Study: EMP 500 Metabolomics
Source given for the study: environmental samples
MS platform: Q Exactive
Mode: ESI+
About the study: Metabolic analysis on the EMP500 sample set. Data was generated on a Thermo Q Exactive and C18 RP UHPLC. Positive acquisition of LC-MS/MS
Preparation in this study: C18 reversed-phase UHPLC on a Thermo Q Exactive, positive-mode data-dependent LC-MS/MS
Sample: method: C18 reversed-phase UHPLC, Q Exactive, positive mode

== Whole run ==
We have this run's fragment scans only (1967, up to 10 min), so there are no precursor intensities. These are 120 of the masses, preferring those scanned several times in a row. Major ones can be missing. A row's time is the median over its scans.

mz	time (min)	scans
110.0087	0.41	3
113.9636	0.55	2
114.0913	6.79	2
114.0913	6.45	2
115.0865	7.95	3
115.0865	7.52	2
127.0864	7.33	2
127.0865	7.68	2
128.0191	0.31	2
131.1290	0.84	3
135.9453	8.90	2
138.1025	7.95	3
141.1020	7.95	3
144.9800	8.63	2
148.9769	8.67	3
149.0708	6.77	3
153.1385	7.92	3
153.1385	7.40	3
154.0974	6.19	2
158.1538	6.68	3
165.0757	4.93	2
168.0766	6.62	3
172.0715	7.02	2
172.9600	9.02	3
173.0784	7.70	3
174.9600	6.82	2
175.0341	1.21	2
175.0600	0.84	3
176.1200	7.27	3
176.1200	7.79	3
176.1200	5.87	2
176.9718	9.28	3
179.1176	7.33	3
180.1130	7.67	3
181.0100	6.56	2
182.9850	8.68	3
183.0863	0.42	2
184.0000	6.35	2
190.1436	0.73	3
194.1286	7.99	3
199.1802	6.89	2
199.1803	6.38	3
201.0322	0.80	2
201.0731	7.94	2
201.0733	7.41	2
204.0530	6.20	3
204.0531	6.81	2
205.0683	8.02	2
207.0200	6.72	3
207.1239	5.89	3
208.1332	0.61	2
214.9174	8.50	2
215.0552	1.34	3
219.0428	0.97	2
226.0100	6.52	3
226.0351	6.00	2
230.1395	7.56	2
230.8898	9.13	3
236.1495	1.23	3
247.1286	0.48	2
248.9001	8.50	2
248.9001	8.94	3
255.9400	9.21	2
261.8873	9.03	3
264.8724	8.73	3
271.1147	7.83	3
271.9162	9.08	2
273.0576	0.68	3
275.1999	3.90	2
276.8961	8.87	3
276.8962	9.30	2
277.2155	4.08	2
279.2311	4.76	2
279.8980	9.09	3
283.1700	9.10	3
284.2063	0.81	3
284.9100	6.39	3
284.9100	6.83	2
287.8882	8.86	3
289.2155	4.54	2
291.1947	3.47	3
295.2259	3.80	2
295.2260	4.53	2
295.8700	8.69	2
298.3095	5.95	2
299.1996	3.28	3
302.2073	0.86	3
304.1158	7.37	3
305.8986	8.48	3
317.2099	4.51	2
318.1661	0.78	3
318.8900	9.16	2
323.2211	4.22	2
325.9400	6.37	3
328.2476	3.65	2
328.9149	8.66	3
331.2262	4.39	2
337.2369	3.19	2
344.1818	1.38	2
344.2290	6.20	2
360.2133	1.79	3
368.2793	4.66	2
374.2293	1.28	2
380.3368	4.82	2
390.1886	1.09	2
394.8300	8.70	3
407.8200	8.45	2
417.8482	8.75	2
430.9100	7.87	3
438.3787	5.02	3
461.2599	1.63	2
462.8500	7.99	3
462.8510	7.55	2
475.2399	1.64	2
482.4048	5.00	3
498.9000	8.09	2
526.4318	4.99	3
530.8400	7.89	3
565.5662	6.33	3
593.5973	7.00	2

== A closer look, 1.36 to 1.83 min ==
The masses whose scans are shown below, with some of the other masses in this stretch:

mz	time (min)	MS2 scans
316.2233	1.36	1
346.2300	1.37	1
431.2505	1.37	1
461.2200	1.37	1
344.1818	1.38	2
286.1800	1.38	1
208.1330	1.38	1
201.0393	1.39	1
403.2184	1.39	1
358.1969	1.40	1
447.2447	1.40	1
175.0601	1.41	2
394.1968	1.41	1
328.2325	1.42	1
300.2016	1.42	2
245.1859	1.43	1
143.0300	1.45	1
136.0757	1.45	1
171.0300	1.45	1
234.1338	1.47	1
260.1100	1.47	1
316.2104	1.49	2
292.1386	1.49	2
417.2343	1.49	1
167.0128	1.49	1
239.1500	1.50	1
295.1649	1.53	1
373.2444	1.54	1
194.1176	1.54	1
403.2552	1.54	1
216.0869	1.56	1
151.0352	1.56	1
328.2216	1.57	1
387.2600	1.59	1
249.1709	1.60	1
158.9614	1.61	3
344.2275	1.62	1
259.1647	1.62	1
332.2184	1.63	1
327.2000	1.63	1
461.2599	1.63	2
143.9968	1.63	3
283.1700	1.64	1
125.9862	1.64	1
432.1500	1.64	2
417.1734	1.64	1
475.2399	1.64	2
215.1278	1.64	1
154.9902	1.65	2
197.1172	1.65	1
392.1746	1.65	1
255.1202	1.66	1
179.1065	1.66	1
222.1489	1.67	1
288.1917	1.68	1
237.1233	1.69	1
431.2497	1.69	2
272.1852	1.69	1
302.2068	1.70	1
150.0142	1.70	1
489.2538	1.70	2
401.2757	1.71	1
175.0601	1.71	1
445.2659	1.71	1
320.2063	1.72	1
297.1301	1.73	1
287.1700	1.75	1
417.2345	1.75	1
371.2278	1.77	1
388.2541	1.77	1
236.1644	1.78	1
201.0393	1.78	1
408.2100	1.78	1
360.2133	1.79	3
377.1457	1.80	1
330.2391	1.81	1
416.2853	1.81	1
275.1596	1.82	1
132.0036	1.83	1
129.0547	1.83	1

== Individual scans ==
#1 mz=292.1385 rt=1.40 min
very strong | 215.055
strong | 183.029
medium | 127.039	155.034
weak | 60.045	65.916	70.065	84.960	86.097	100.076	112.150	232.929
C12H22NO7+; most likely C12H18O7 as [M+NH4]+. No structure assigned.
Assigned peaks: 127.039 = C6H7O3+; 155.034 = C7H7O4+; 215.055 = C9H11O6+

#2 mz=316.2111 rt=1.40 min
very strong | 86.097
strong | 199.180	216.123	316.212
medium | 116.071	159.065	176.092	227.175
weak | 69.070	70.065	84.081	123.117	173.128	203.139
C16H30NO5+; most likely C16H29NO5 as [M+H]+. No structure assigned. This scan alone may not settle the call.
Assigned peaks: 69.070 = C5H9+; 70.065 = C4H8N+; 84.081 = C5H10N+; 86.097 = C5H12N+; 116.071 = C5H10NO2+; 123.117 = C9H15+; 159.065 = C7H11O4+; 176.092 = C7H14NO4+; 216.123 = C10H18NO4+; 316.212 = C16H30NO5+ (precursor)
Structure candidates for C16H29NO5 [M+H]+, most likely first: 44% COC(=O)CCC(=O)OCCN1C(C)(C)CC(O)CC1(C)C; 5% C=C(CC(=O)OC)OOCCN1C(C)(C)CC(O)CC1(C)C; 3% COC(=O)CCC(=O)OCCN1C(C)(C)CCC(O)C1(C)C; 48% other

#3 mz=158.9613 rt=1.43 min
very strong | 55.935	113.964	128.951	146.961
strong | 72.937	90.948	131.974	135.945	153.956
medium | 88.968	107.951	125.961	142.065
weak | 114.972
Likely salt cluster ion.

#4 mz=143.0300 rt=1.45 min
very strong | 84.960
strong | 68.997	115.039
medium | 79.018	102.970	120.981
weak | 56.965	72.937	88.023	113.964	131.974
Not annotated.

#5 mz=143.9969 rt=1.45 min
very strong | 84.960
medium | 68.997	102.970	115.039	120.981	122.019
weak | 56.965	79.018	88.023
Likely inorganic or metal-containing ion.

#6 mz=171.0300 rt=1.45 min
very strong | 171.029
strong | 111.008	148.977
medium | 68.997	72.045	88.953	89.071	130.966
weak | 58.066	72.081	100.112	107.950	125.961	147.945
By mass alone: 111.008 C5H3O3+.

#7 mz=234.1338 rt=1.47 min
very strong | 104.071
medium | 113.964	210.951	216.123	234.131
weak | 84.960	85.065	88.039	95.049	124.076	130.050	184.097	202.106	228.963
[M+H]+ of C10H19NO5; best candidate, uncertain: Methyl pantothenate, COC(=O)CCNC(=O)C(O)C(C)(C)CO. Likely class: Carboxylic acids and derivatives.
Assigned peaks: 88.039 = C3H6NO2+; 104.071 = C4H10NO2+; 184.097 = C9H14NO3+; 202.106 = C9H16NO4+ (loss of CH4O); 216.123 = C10H18NO4+ (loss of H2O); 234.131 = C10H20NO5+ (precursor)
Structure candidates for C10H19NO5 [M+H]+, most likely first: 62% Methyl pantothenate, COC(=O)CCNC(=O)C(O)C(C)(C)CO; 38% other

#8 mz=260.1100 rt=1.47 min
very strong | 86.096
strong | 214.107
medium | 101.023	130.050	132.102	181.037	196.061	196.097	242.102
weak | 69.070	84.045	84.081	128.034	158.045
By mass alone: 132.102 C6H14NO2+, 86.096 C5H12N+, 84.045 C4H6NO+. Possible markers: 86.096 (leucine or isoleucine immonium).

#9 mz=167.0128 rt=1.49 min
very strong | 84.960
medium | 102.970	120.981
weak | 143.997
Likely inorganic or metal-containing ion.

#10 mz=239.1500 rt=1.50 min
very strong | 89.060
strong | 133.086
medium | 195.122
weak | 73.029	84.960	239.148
Likely pentaethylene glycol, OCCOCCOCCOCCOCCO or a close isomer (C10H22O6, [M+H]+).
Assigned peaks: 73.029 = C3H5O2+; 89.060 = C4H9O2+; 133.086 = C6H13O3+; 195.122 = C8H19O5+ (loss of C2H4O); 239.148 = C10H23O6+ (precursor)
Structure candidates for C10H22O6 [M+H]+, most likely first: 43% pentaethylene glycol, OCCOCCOCCOCCOCCO; 57% other

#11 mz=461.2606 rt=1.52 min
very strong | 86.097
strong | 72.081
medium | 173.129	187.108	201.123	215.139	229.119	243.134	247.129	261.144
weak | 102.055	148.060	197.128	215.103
C20H37N4O8+; most likely C20H36N4O8 as [M+H]+. No structure assigned.
Assigned peaks: 72.081 = C4H10N+; 86.097 = C5H12N+; 102.055 = C4H8NO2+; 148.060 = C5H10NO4+; 173.129 = C8H17N2O2+; 187.108 = C8H15N2O3+; 197.128 = C10H17N2O2+; 201.123 = C9H17N2O3+; 215.103 = C9H15N2O4+; 215.139 = C10H19N2O3+; 229.119 = C10H17N2O4+; 243.134 = C11H19N2O4+; 247.129 = C10H19N2O5+; 261.144 = C11H21N2O5+

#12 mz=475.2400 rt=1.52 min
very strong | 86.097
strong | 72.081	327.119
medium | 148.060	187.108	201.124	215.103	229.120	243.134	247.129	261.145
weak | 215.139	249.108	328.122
C20H35N4O9+; most likely C20H34N4O9 as [M+H]+. No structure assigned. Likely class: Polypeptides.
Assigned peaks: 72.081 = C4H10N+; 86.097 = C5H12N+; 148.060 = C5H10NO4+; 187.108 = C8H15N2O3+; 201.124 = C9H17N2O3+; 215.103 = C9H15N2O4+; 215.139 = C10H19N2O3+; 229.120 = C13H15N3O+•; 243.134 = C11H19N2O4+; 247.129 = C10H19N2O5+; 249.108 = C9H17N2O6+; 261.145 = C11H21N2O5+; 327.119 = C14H19N2O7+

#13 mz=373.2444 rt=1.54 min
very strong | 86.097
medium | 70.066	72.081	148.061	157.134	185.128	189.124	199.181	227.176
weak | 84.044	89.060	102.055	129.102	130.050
C17H33N4O5+; most likely C17H32N4O5 as [M+H]+. No structure assigned. Likely class: Polypeptides.
Assigned peaks: 70.066 = C4H8N+; 72.081 = C4H10N+; 84.044 = C4H6NO+; 86.097 = C5H12N+; 102.055 = C4H8NO2+; 129.102 = C6H13N2O+; 130.050 = C5H8NO3+; 148.061 = C5H10NO4+; 157.134 = C8H17N2O+; 185.128 = C9H17N2O2+; 189.124 = C8H17N2O3+; 199.181 = C11H23N2O+; 227.176 = C12H23N2O2+
Structure candidates for C17H32N4O5 [M+H]+, most likely first: 9% CCC(C)C(NC(=O)C(C)NC(=O)C(N)C(C)C)C(=O)NC(C)C(=O)O; 6% CCC(C)C(NC(=O)C(NC(=O)C(C)N)C(C)C)C(=O)NC(C)C(=O)O; 5% CCC(C)C(NC(=O)CN)C(=O)NC(CC(C)C)C(=O)NC(C)C(=O)O; 80% other

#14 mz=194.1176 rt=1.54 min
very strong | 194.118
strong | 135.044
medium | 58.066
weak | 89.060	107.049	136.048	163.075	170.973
C11H16NO2+; most likely C11H16NO2 as [M]+. No structure assigned.
Assigned peaks: 58.066 = C3H8N+; 107.049 = C7H7O+ (loss of C4H9NO); 135.044 = C8H7O2+ (loss of C3H9N); 163.075 = C10H11O2+ (loss of CH5N); 194.118 = C11H16NO2+ (precursor)
Structure candidates for C11H16NO2 [M]+, most likely first: 57% (4-carboxyphenyl)methyl-trimethylazanium, C[N+](C)(C)Cc1ccc(C(=O)O)cc1; 6% (3-carboxyphenyl)methyl-trimethylazanium, C[N+](C)(C)Cc1cccc(C(=O)O)c1; 37% other

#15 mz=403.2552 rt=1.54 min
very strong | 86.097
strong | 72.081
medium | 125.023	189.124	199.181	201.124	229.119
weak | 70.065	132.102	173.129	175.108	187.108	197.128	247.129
Best ion formula, uncertain: C18H35N4O6+.
Assigned peaks: 70.065 = C4H8N+; 72.081 = C4H10N+; 86.097 = C5H12N+; 125.023 = C6H5O3+; 132.102 = C6H14NO2+; 173.129 = C8H17N2O2+; 175.108 = C7H15N2O3+; 187.108 = C8H15N2O3+; 189.124 = C8H17N2O3+; 197.128 = C10H17N2O2+; 199.181 = C11H23N2O+; 201.124 = C9H17N2O3+; 229.119 = C10H17N2O4+; 247.129 = C10H19N2O5+
Structure candidates for C18H34N4O6 [M+H]+, most likely first: 14% 5-HT-moduline, CC(C)CC(N)C(=O)NC(CO)C(=O)NC(C)C(=O)NC(CC(C)C)C(=O)O; 86% other

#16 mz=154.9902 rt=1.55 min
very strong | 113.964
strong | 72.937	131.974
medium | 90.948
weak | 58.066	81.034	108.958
Likely inorganic or metal-containing ion.

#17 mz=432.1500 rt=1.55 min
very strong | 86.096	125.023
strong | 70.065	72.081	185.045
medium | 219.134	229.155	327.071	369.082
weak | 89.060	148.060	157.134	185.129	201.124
By mass alone: 157.134 C8H17N2O+, 125.023 C6H5O3+, 89.060 C4H9O2+, 86.096 C5H12N+, 72.081 C4H10N+, 70.065 C4H8N+. Possible markers: 86.096 (leucine or isoleucine immonium), 70.065 (proline immonium). Ranked ion formulas (unconfirmed): C19H22N5O7+, score 0.08.

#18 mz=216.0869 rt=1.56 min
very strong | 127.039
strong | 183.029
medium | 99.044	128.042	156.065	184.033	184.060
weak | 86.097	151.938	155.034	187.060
Best ion formula, uncertain: C9H14NO5+.
Assigned peaks: 86.097 = C5H12N+; 99.044 = C5H7O2+; 127.039 = C6H7O3+ (loss of C3H7NO2); 155.034 = C7H7O4+ (loss of C2H7NO); 156.065 = C7H10NO3+ (loss of C2H4O2); 184.060 = C8H10NO4+ (loss of CH4O); 187.060 = C8H11O5+ (loss of CH3N)

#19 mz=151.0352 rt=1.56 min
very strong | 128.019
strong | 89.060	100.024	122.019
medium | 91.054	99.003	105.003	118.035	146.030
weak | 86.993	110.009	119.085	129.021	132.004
Reads as magnesium adduct ion (MgC5H7N2O2+).

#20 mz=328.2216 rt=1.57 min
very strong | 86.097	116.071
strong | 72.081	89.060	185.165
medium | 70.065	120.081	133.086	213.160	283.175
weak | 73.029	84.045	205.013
C16H30N3O4+; most likely C16H29N3O4 as [M+H]+. No structure assigned. Likely class: Carboxylic acids and derivatives.
Assigned peaks: 70.065 = C4H8N+; 72.081 = C4H10N+; 73.029 = C3H5O2+; 86.097 = C5H12N+; 116.071 = C5H10NO2+; 120.081 = C8H10N+; 185.165 = C10H21N2O+; 213.160 = C11H21N2O2+
Structure candidates for C16H29N3O4 [M+H]+, most likely first: 10% Ile-Val-Pro, CCC(C)C(N)C(=O)NC(C(=O)N1CCCC1C(=O)O)C(C)C; 8% Val-Ile-Pro, CCC(C)C(NC(=O)C(N)C(C)C)C(=O)N1CCCC1C(=O)O; 6% Leu-Val-Pro, CC(C)CC(N)C(=O)NC(C(=O)N1CCCC1C(=O)O)C(C)C; 4% Val-Leu-Pro, CC(C)CC(NC(=O)C(N)C(C)C)C(=O)N1CCCC1C(=O)O; 72% other

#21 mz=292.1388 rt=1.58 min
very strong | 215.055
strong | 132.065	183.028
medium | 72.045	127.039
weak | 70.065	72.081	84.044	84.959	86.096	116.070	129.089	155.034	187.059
Composition C12H22NO7+; not identified further. This scan alone may not settle the call.
Assigned peaks: 127.039 = C6H7O3+; 187.059 = C8H11O5+; 215.055 = C9H11O6+

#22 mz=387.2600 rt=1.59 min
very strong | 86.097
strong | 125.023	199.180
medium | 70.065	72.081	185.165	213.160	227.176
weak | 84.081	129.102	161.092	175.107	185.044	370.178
C18H35N4O5+; most likely C18H34N4O5 as [M+H]+. No structure assigned. Likely class: Polypeptides.
Assigned peaks: 70.065 = C4H8N+; 72.081 = C4H10N+; 84.081 = C5H10N+; 86.097 = C5H12N+; 125.023 = C6H5O3+; 129.102 = C6H13N2O+; 161.092 = C6H13N2O3+; 175.107 = C7H15N2O3+; 185.044 = C8H9O5+; 185.165 = C10H21N2O+; 199.180 = C11H23N2O+; 213.160 = C11H21N2O2+; 227.176 = C12H23N2O2+

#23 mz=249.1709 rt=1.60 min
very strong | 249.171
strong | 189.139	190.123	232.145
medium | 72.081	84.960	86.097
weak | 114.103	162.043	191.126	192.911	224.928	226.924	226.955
C13H21N4O+; most likely C13H20N4O as [M+H]+. No structure assigned. Likely class: Benzene and substituted derivatives.
Assigned peaks: 72.081 = C4H10N+; 86.097 = C5H12N+; 114.103 = C5H12N3+; 189.139 = C12H17N2+ (loss of CH4N2O); 190.123 = C12H16NO+ (loss of CH5N3); 232.145 = C13H18N3O+ (loss of NH3); 249.171 = C13H21N4O+ (precursor)
Structure candidates for C13H20N4O [M+H]+, most likely first: 41% N-[4-(diaminomethylideneamino)butyl]-2-phenylacetamide, NC(N)=NCCCCNC(=O)Cc1ccccc1; 4% Cc1ccc(C(=O)NCCCCNC(=N)N)cc1; 55% other

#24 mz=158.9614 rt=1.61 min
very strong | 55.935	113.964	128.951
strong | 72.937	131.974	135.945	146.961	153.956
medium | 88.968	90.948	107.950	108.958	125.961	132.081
Likely salt cluster ion.

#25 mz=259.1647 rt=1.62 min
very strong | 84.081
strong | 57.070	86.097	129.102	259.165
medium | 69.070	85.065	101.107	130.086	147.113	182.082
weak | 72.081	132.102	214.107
Level 3: related to the [M+H]+ ion of Lys-C5:0, CCCCC(=O)NC(CCCCN)C(=O)O, with +CO (+27.9949 Da). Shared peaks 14, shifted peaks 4. Formula C12H22N2O4, [M+H]+. The scaffold is a hypothesis.
Assigned peaks: 57.070 = C4H9+; 69.070 = C5H9+; 72.081 = C4H10N+; 84.081 = C5H10N+; 85.065 = C5H9O+; 86.097 = C5H12N+; 101.107 = C5H13N2+; 129.102 = C6H13N2O+; 130.086 = C6H12NO2+; 147.113 = C6H15N2O2+; 182.082 = C9H12NO3+; 214.107 = C10H16NO4+ (loss of C2H7N); 259.165 = C12H23N2O4+ (precursor)

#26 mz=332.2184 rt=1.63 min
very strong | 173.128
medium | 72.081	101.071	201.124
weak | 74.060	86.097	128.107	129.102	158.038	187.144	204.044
C15H30N3O5+; most likely C15H29N3O5 as [M+H]+. No structure assigned.
Assigned peaks: 72.081 = C4H10N+; 74.060 = C3H8NO+; 86.097 = C5H12N+; 101.071 = C4H9N2O+; 128.107 = C7H14NO+; 129.102 = C6H13N2O+; 173.128 = C8H17N2O2+; 187.144 = C9H19N2O2+; 201.124 = C9H17N2O3+
Structure candidates for C15H29N3O5 [M+H]+, most likely first: 20% Thr-Val-Leu, CC(C)CC(NC(=O)C(NC(=O)C(N)C(C)O)C(C)C)C(=O)O; 14% Thr-Val-Ile, CCC(C)C(NC(=O)C(NC(=O)C(N)C(C)O)C(C)C)C(=O)O; 66% other

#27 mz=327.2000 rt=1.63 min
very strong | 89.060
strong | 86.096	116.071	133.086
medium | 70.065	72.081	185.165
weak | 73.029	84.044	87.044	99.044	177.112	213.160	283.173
By mass alone: 116.071 C5H10NO2+, 89.060 C4H9O2+, 86.096 C5H12N+, 72.081 C4H10N+, 70.065 C4H8N+. Possible markers: 89.060 (polyethylene glycol unit), 86.096 (leucine or isoleucine immonium), 70.065 (proline immonium).

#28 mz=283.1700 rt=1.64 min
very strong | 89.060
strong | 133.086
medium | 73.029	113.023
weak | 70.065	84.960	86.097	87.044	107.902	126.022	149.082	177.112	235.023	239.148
By mass alone: 89.060 C4H9O2+, 86.097 C5H12N+, 73.029 C3H5O2+. Possible markers: 89.060 (polyethylene glycol unit).

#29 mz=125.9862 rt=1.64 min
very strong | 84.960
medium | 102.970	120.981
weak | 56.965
Reads as calcium adduct ion (CaC3H4NO2+).

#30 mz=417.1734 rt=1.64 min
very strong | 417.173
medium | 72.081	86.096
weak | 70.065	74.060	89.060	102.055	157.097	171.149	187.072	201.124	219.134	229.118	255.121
By mass alone: 171.149 C9H19N2O+, 102.055 C4H8NO2+, 89.060 C4H9O2+, 86.096 C5H12N+, 74.060 C3H8NO+, 72.081 C4H10N+, 70.065 C4H8N+. Possible markers: 86.096 (leucine or isoleucine immonium), 70.065 (proline immonium).

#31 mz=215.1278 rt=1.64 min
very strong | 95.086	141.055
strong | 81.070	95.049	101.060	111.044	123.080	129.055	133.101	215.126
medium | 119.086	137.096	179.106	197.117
C11H19O4+; most likely C11H18O4 as [M+H]+. No structure assigned.
Assigned peaks: 81.070 = C6H9+; 95.049 = C6H7O+; 95.086 = C7H11+; 101.060 = C5H9O2+; 111.044 = C6H7O2+; 119.086 = C9H11+; 123.080 = C8H11O+ (loss of C3H8O3); 129.055 = C6H9O3+ (loss of C5H10O); 133.101 = C10H13+; 137.096 = C9H13O+ (loss of C2H6O3); 141.055 = C7H9O3+ (loss of C4H10O); 179.106 = C11H15O2+ (loss of 2 H2O); 197.117 = C11H17O3+ (loss of H2O); 215.126 = C11H19O4+ (precursor)

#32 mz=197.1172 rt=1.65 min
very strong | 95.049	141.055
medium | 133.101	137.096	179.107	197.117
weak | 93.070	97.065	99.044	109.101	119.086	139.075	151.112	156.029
Elutes with scan 31, and the two masses fit one molecule, C11H18O4, as [M+H]+ there and [M+H-H2O]+ here. That would make the ion C11H17O3+.
Assigned peaks: 93.070 = C7H9+; 95.049 = C6H7O+; 97.065 = C6H9O+; 109.101 = C8H13+ (loss of C3H4O3); 119.086 = C9H11+ (loss of C2H6O3); 133.101 = C10H13+ (loss of CH2O2 + H2O); 137.096 = C9H13O+ (loss of C2H4O2); 139.075 = C8H11O2+ (loss of C3H6O); 141.055 = C7H9O3+ (loss of C4H8); 179.107 = C11H15O2+ (loss of H2O); 197.117 = C11H17O3+ (precursor)

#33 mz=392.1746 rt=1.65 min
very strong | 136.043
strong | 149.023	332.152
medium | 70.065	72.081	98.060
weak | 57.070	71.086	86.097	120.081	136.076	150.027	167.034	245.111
By mass alone: 120.081 C8H10N+, 98.060 C5H8NO+, 86.097 C5H12N+, 72.081 C4H10N+, 71.086 C5H11+, 70.065 C4H8N+. Possible markers: 70.065 (proline immonium).

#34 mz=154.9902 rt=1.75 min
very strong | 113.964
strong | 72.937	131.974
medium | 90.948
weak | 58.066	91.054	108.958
Likely inorganic or metal-containing ion.

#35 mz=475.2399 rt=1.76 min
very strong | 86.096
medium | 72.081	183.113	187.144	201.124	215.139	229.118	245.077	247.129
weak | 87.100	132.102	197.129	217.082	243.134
Composition C20H35N4O9+; not identified further. Likely class: Polypeptides.
Assigned peaks: 72.081 = C4H10N+; 86.096 = C5H12N+; 132.102 = C6H14NO2+; 183.113 = C9H15N2O2+; 187.144 = C9H19N2O2+; 197.129 = C10H17N2O2+; 201.124 = C9H17N2O3+; 215.139 = C10H19N2O3+; 217.082 = C8H13N2O5+; 229.118 = C10H17N2O4+; 243.134 = C11H19N2O4+; 245.077 = C9H13N2O6+; 247.129 = C10H19N2O5+

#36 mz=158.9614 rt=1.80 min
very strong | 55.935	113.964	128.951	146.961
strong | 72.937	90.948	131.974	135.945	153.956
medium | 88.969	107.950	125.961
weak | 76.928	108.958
Likely salt cluster ion.

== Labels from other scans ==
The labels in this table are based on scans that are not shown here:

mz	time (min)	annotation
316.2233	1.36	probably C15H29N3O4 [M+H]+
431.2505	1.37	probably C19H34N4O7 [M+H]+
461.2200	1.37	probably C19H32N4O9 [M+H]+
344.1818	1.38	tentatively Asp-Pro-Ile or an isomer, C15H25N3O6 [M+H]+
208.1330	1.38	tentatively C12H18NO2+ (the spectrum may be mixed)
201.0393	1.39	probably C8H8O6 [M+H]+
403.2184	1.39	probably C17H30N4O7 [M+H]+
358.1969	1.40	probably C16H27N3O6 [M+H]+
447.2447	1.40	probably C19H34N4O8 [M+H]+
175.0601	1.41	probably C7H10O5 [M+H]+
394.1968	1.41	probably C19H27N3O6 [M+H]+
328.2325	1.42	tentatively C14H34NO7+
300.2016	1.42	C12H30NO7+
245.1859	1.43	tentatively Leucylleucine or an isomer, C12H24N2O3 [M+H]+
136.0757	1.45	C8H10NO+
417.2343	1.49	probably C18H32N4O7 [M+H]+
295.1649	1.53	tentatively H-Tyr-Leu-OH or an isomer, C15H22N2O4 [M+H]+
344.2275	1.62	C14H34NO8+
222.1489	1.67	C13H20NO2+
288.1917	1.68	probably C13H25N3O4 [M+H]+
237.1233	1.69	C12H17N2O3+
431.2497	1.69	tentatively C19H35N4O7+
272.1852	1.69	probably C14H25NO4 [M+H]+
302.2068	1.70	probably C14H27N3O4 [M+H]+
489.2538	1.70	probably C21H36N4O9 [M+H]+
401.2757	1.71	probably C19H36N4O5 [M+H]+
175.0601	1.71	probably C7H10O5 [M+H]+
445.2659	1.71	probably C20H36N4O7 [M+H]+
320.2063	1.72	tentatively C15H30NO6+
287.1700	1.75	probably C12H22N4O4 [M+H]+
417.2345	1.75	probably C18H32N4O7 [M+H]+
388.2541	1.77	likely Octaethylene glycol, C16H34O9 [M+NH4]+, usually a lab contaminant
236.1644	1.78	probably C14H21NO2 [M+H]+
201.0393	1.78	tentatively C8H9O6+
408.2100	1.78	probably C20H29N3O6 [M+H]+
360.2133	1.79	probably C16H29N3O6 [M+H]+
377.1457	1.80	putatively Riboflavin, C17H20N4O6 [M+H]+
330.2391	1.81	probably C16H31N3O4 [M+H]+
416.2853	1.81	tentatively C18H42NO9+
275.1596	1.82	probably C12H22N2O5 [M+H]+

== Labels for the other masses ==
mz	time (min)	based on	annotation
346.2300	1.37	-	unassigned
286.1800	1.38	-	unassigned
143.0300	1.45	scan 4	unassigned
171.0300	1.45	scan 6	unassigned
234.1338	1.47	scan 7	tentatively Methyl pantothenate, C10H19NO5 [M+H]+
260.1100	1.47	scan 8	unassigned
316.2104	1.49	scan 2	probably C16H29NO5 [M+H]+
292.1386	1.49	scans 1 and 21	probably C12H18O7 [M+NH4]+
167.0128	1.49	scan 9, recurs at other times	probably an inorganic or metal-containing ion (perhaps background, or a peak's tail)
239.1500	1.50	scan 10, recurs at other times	likely pentaethylene glycol or an isomer, C10H22O6 [M+H]+, usually a lab contaminant (perhaps background, or a peak's tail)
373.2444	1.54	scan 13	probably C17H32N4O5 [M+H]+
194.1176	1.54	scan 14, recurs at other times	probably C11H16NO2 [M]+ (perhaps background, or a peak's tail)
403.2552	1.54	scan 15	tentatively C18H35N4O6+
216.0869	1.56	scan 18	tentatively C9H14NO5+
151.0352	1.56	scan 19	probably a magnesium adduct ion
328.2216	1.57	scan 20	probably C16H29N3O4 [M+H]+
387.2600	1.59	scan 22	probably C18H34N4O5 [M+H]+
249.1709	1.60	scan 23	probably C13H20N4O [M+H]+
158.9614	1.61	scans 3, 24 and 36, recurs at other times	probably a salt cluster ion (perhaps background, or a peak's tail)
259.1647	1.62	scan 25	probably C12H22N2O4 [M+H]+
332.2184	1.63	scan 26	probably C15H29N3O5 [M+H]+
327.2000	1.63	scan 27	unassigned
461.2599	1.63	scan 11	probably C20H36N4O8 [M+H]+
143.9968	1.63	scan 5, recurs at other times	probably an inorganic or metal-containing ion (perhaps background, or a peak's tail)
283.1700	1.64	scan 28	unassigned
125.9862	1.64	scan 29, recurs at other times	probably a calcium adduct ion (perhaps background, or a peak's tail)
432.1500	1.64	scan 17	unassigned
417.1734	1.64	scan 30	unassigned
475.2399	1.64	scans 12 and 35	probably C20H34N4O9 [M+H]+
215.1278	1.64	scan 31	probably C11H18O4 [M+H]+
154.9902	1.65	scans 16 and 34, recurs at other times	probably an inorganic or metal-containing ion (perhaps background, or a peak's tail)
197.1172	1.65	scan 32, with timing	probably [M+H-H2O]+ of the molecule that gives 215.1278 (C11H18O4)
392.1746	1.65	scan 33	unassigned
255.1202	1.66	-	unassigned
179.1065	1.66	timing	probably [M+H-2H2O]+ of the molecule that gives 215.1278 (C11H18O4)
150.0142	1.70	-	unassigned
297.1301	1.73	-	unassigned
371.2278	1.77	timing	probably [M+H]+ of the molecule that gives 388.2541 (likely Octaethylene glycol), usually a lab contaminant
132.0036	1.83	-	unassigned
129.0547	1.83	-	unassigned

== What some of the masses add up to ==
- At 1.64 min, 3 masses probably come from one molecule, C11H18O4: 215.1278 [M+H]+, 197.1172 [M+H-H2O]+ and 179.1065 [M+H-2H2O]+.
- At 1.77 min, 2 masses probably come from one molecule, likely Octaethylene glycol (C16H34O9), usually a lab contaminant: 388.2541 [M+NH4]+ and 371.2278 [M+H]+.